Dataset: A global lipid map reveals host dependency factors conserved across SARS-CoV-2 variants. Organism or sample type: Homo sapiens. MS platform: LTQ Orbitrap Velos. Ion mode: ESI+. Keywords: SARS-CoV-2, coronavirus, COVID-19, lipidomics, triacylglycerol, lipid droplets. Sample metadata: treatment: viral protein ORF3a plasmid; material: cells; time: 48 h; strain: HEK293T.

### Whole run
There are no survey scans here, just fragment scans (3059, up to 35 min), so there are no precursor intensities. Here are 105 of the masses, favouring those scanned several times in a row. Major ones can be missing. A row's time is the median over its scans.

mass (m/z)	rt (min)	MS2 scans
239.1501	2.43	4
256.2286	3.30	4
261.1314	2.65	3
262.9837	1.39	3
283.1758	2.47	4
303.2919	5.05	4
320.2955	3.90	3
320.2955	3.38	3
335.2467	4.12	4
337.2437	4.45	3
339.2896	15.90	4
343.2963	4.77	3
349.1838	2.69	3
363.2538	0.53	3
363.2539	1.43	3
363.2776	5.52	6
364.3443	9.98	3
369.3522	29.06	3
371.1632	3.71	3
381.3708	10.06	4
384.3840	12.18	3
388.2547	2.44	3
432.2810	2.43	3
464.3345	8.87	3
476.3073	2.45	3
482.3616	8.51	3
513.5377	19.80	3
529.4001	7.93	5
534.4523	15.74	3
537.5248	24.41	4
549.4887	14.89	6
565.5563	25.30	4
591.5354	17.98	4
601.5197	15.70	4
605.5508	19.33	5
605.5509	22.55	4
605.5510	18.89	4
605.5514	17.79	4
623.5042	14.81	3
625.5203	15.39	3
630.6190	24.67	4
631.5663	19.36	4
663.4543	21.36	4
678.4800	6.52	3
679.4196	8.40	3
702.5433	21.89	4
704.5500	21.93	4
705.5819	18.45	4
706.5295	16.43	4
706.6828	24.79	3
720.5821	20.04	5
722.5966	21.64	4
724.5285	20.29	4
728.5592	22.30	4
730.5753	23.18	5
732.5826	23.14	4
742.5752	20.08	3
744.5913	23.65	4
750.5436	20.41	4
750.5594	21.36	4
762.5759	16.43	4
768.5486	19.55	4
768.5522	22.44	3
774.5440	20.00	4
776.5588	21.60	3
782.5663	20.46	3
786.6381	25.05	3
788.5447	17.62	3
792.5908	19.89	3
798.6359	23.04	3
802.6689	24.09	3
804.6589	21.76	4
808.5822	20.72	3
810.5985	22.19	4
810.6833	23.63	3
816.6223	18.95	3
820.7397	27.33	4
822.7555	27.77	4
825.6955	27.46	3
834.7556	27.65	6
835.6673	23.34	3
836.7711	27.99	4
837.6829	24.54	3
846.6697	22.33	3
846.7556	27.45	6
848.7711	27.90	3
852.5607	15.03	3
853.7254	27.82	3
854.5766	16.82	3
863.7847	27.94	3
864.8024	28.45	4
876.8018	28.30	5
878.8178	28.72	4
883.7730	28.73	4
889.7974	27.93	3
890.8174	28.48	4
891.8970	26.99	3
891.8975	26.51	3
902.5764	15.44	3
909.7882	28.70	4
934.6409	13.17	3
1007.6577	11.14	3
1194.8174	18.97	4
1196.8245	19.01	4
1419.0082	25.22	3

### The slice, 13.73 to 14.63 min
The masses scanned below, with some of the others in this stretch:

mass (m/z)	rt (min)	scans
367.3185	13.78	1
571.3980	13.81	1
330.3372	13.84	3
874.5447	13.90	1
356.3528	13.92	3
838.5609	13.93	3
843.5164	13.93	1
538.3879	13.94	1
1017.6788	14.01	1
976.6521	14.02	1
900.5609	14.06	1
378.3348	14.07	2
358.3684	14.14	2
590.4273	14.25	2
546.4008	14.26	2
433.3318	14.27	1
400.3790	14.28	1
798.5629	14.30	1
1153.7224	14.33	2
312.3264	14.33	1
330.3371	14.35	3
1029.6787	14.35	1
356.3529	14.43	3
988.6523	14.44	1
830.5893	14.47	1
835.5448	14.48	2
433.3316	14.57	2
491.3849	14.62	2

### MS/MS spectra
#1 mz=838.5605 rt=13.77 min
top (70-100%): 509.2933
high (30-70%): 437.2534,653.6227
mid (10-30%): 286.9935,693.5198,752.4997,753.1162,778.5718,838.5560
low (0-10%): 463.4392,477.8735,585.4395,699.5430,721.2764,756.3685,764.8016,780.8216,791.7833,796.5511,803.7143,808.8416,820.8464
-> Ion formula probably C46H81NO10P+. This scan alone may not settle the call.

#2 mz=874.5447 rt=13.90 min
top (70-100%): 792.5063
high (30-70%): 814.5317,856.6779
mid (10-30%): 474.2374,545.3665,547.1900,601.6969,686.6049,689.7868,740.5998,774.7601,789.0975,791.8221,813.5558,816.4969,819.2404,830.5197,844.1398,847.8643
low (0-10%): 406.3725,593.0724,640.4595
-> Ion formula probably C45H81NO13P+.

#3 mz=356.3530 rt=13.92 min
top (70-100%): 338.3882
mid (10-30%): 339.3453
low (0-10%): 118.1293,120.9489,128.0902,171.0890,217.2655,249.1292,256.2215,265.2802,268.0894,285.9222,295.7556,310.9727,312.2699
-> Ion formula probably C22H46NO2+. Some main peaks are unassigned, so the spectrum may be mixed.

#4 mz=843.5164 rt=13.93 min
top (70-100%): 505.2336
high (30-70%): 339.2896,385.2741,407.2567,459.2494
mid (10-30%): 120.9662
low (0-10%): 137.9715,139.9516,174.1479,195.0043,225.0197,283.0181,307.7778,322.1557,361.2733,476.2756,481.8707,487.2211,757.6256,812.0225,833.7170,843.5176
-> Ion formula probably C46H77NaO10P+.
Peaks:
- 339.2896 = C21H39O3+
- 361.2733 = C23H37O3+
- 385.2741 = C25H37O3+
- 459.2494 = C21H41NaO7P+
- 487.2211 = C25H37NaO6P+
- 505.2336 = C25H39NaO7P+
- 843.5176 = C46H77NaO10P+ precursor

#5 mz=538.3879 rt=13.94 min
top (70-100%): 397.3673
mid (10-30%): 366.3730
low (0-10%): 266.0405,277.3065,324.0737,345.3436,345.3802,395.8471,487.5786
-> Fragments are those of a lysophosphatidylethanolamine. Mass fits LPE 22:0, C27H56NO7P, as [M+H]+.
Peaks:
- 366.3730 = C24H48NO+
- 397.3673 = C25H49O3+

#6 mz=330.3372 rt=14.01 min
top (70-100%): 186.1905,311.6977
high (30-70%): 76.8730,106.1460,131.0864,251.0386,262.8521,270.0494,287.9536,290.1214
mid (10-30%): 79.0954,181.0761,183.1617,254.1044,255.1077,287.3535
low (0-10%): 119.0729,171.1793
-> Ion formula probably C20H44NO2+. Some main peaks are unassigned, so the spectrum may be mixed.

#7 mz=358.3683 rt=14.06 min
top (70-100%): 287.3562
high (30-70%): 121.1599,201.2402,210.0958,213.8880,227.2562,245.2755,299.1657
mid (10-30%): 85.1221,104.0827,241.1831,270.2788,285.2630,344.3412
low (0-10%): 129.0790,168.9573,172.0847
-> Ion formula probably C22H48NO2+. Some main peaks are unassigned, so the spectrum may be mixed.

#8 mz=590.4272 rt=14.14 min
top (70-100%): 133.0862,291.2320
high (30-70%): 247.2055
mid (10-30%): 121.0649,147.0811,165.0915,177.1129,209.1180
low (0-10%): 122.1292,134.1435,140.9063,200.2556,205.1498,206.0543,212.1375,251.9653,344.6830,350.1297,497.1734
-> [M+NH4]+ of C31H56O9; a weak lead is CCCCCCCCCc1ccc(OCCOCCOCCOCCOCCOCCOCCOCCO)cc1 or something close to it. Estimated probability 0.52.
Structure candidates for C31H56O9 [M+NH4]+, most likely first:
- 0.34 CCCCCCCCCc1ccc(OCCOCCOCCOCCOCCOCCOCCOCCO)cc1
- 0.04 CCC(C)CCC(CC)c1ccc(OCCOCCOCCOCCOCCOCCOCCOCCO)cc1
- 0.04 CCCCCCC(C)(C)c1ccc(OCCOCCOCCOCCOCCOCCOCCOCCO)cc1
- 0.03 CCCCC(CCCC)c1ccc(OCCOCCOCCOCCOCCOCCOCCOCCO)cc1
- 0.55 other
Peaks:
- 121.0649 = C8H9O+
- 147.0811 = C10H11O+
- 165.0915 = C10H13O2+
- 209.1180 = C12H17O3+
- 247.2055 = C17H27O+
- 291.2320 = C19H31O2+

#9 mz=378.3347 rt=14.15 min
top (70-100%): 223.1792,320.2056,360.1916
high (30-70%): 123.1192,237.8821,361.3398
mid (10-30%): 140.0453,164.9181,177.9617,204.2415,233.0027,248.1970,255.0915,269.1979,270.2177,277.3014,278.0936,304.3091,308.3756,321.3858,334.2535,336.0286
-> Ion formula probably C22H45NNaO2+. This ion alone may not settle the call. Some main peaks are unassigned, so the spectrum may be mixed.

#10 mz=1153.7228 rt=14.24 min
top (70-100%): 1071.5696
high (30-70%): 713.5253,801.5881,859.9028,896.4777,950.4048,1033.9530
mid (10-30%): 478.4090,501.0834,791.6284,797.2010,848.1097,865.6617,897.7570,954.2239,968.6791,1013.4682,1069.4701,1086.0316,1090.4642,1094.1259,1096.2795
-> Ion formula probably C57H105N2O21+. This ion alone may not settle the call.

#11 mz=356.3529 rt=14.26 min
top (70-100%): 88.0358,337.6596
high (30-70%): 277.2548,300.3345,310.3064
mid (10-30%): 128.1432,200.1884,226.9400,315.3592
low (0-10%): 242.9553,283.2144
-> C22H46NO2+; most likely C22H45NO2 as [M+H]+. No structure assigned. Some main peaks are unassigned, so the spectrum may be mixed.

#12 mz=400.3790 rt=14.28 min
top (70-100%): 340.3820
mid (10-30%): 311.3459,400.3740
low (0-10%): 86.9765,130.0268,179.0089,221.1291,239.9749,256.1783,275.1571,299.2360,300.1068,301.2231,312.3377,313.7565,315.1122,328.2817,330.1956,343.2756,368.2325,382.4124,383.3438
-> Ion formula probably C24H50NO3+. Some main peaks are unassigned, so the spectrum may be mixed.

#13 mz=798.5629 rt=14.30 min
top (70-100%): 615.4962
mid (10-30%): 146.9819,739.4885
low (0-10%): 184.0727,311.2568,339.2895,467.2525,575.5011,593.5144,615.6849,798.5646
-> C42H82NNaO9P+; most likely C42H82NO9P as [M+Na]+. No structure assigned. Estimated probability 0.76.
Peaks:
- 146.9819 = C2H5NaO4P+
- 615.4962 = C37H68NaO5+
- 739.4885 = C39H73NaO9P+ (C3H9N lost)
- 798.5646 = C42H82NNaO9P+ precursor

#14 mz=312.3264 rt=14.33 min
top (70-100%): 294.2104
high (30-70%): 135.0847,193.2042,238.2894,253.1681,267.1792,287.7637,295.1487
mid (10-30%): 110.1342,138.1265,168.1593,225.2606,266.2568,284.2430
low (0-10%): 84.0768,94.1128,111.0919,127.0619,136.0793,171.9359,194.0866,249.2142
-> Ion formula probably C20H42NO+. This scan alone may not settle the call. Some main peaks are unassigned, so the spectrum may be mixed.

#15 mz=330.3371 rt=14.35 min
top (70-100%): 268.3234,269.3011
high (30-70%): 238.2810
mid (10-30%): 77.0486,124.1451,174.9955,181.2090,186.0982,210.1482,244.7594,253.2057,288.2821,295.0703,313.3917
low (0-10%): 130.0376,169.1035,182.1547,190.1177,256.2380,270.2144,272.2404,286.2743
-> Ion formula probably C20H44NO2+. Some main peaks are unassigned, so the spectrum may be mixed.

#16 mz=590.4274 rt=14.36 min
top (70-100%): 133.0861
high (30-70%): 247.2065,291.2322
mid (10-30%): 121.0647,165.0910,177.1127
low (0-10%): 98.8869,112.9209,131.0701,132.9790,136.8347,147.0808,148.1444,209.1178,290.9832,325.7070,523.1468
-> [M+NH4]+ of C31H56O9; a weak lead is CCCCCCCCCc1ccc(OCCOCCOCCOCCOCCOCCOCCOCCO)cc1 or something close to it. Estimated probability 0.52.
Structure candidates for C31H56O9 [M+NH4]+, most likely first:
- 0.34 CCCCCCCCCc1ccc(OCCOCCOCCOCCOCCOCCOCCOCCO)cc1
- 0.04 CCC(C)CCC(CC)c1ccc(OCCOCCOCCOCCOCCOCCOCCOCCO)cc1
- 0.04 CCCCCCC(C)(C)c1ccc(OCCOCCOCCOCCOCCOCCOCCOCCO)cc1
- 0.03 CCCCC(CCCC)c1ccc(OCCOCCOCCOCCOCCOCCOCCOCCO)cc1
- 0.55 other
Peaks:
- 121.0647 = C8H9O+
- 131.0701 = C6H11O3+
- 147.0808 = C10H11O+
- 165.0910 = C10H13O2+
- 209.1178 = C12H17O3+
- 247.2065 = C17H27O+
- 291.2322 = C19H31O2+

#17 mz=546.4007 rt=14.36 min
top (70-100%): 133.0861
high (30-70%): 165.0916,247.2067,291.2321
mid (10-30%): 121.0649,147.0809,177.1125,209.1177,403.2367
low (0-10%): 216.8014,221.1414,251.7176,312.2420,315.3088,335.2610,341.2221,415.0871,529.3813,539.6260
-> [M+NH4]+ of C29H52O8; a weak lead is CCCCCCCCCc1ccc(OCCOCCOCCOCCOCCOCCOCCO)cc1 or something close to it. Estimated probability 0.51.
Structure candidates for C29H52O8 [M+NH4]+, most likely first:
- 0.21 CCCCCCCCCc1ccc(OCCOCCOCCOCCOCCOCCOCCO)cc1
- 0.17 CCCCCCC(C)(C)c1ccc(OCCOCCOCCOCCOCCOCCOCCO)cc1
- 0.62 other
Peaks:
- 121.0649 = C8H9O+
- 147.0809 = C10H11O+
- 165.0916 = C10H13O2+
- 209.1177 = C12H17O3+
- 247.2067 = C17H27O+
- 291.2321 = C19H31O2+

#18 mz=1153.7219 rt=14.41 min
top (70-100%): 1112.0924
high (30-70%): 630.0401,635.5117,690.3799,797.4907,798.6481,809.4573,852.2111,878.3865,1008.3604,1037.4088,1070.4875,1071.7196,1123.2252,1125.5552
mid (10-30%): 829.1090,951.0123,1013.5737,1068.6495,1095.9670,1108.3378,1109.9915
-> Ion formula probably C57H105N2O21+. This ion alone may not settle the call. Some main peaks are unassigned, so the spectrum may be mixed.

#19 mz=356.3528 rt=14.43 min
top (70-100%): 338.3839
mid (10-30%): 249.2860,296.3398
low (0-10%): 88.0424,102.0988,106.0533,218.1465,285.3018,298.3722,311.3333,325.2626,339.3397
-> Ion formula probably C22H46NO2+. Some main peaks are unassigned, so the spectrum may be mixed.

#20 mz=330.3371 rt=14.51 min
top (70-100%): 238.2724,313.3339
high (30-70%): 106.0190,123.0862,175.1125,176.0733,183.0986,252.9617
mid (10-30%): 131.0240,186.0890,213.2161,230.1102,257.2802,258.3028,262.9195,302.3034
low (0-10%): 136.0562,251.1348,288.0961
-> Ion formula C20H44NO2+; adduct and structure open. Some main peaks are unassigned, so the spectrum may be mixed.

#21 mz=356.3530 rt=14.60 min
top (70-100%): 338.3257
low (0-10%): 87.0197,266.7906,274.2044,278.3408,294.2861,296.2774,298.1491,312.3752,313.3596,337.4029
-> Ion formula probably C22H46NO2+. Some main peaks are unassigned, so the spectrum may be mixed.

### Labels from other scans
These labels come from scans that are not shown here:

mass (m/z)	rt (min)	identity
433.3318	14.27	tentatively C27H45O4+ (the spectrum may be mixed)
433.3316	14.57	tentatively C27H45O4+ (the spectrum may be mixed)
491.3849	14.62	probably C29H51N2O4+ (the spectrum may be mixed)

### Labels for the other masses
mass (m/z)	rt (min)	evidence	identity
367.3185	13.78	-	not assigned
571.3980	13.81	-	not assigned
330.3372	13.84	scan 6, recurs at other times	tentatively C20H44NO2+ (the spectrum may be mixed) (perhaps background, or a peak's tail)
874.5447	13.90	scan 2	tentatively C45H81NO13P+
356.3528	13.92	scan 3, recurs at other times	tentatively C22H46NO2+ (the spectrum may be mixed) (perhaps background, or a peak's tail)
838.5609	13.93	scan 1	tentatively C46H81NO10P+
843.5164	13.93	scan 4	tentatively C46H77NaO10P+
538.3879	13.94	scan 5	LPE 22:0, C27H56NO7P [M+H]+
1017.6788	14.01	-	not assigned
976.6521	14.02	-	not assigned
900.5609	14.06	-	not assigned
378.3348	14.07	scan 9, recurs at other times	tentatively C22H45NNaO2+ (the spectrum may be mixed) (perhaps background, or a peak's tail)
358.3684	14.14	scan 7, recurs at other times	tentatively C22H48NO2+ (the spectrum may be mixed) (perhaps background, or a peak's tail)
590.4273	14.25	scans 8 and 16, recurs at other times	tentatively CCCCCCCCCc1ccc(OCCOCCOCCOCCOCCOCCOCCOCCO)cc1 or an isomer, C31H56O9 [M+NH4]+, usually a lab contaminant (perhaps background, or a peak's tail)
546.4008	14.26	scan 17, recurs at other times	tentatively CCCCCCCCCc1ccc(OCCOCCOCCOCCOCCOCCOCCO)cc1 or an isomer, C29H52O8 [M+NH4]+, usually a lab contaminant (perhaps background, or a peak's tail)
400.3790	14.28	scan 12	tentatively C24H50NO3+ (the spectrum may be mixed)
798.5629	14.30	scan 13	probably C42H82NO9P [M+Na]+
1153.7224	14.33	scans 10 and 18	tentatively C57H105N2O21+
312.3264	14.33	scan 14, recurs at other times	tentatively C20H42NO+ (the spectrum may be mixed) (perhaps background, or a peak's tail)
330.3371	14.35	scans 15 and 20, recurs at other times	tentatively C20H44NO2+ (the spectrum may be mixed) (perhaps background, or a peak's tail)
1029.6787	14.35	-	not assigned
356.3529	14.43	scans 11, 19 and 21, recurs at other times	probably C22H45NO2 [M+H]+ (the spectrum may be mixed) (perhaps background, or a peak's tail)
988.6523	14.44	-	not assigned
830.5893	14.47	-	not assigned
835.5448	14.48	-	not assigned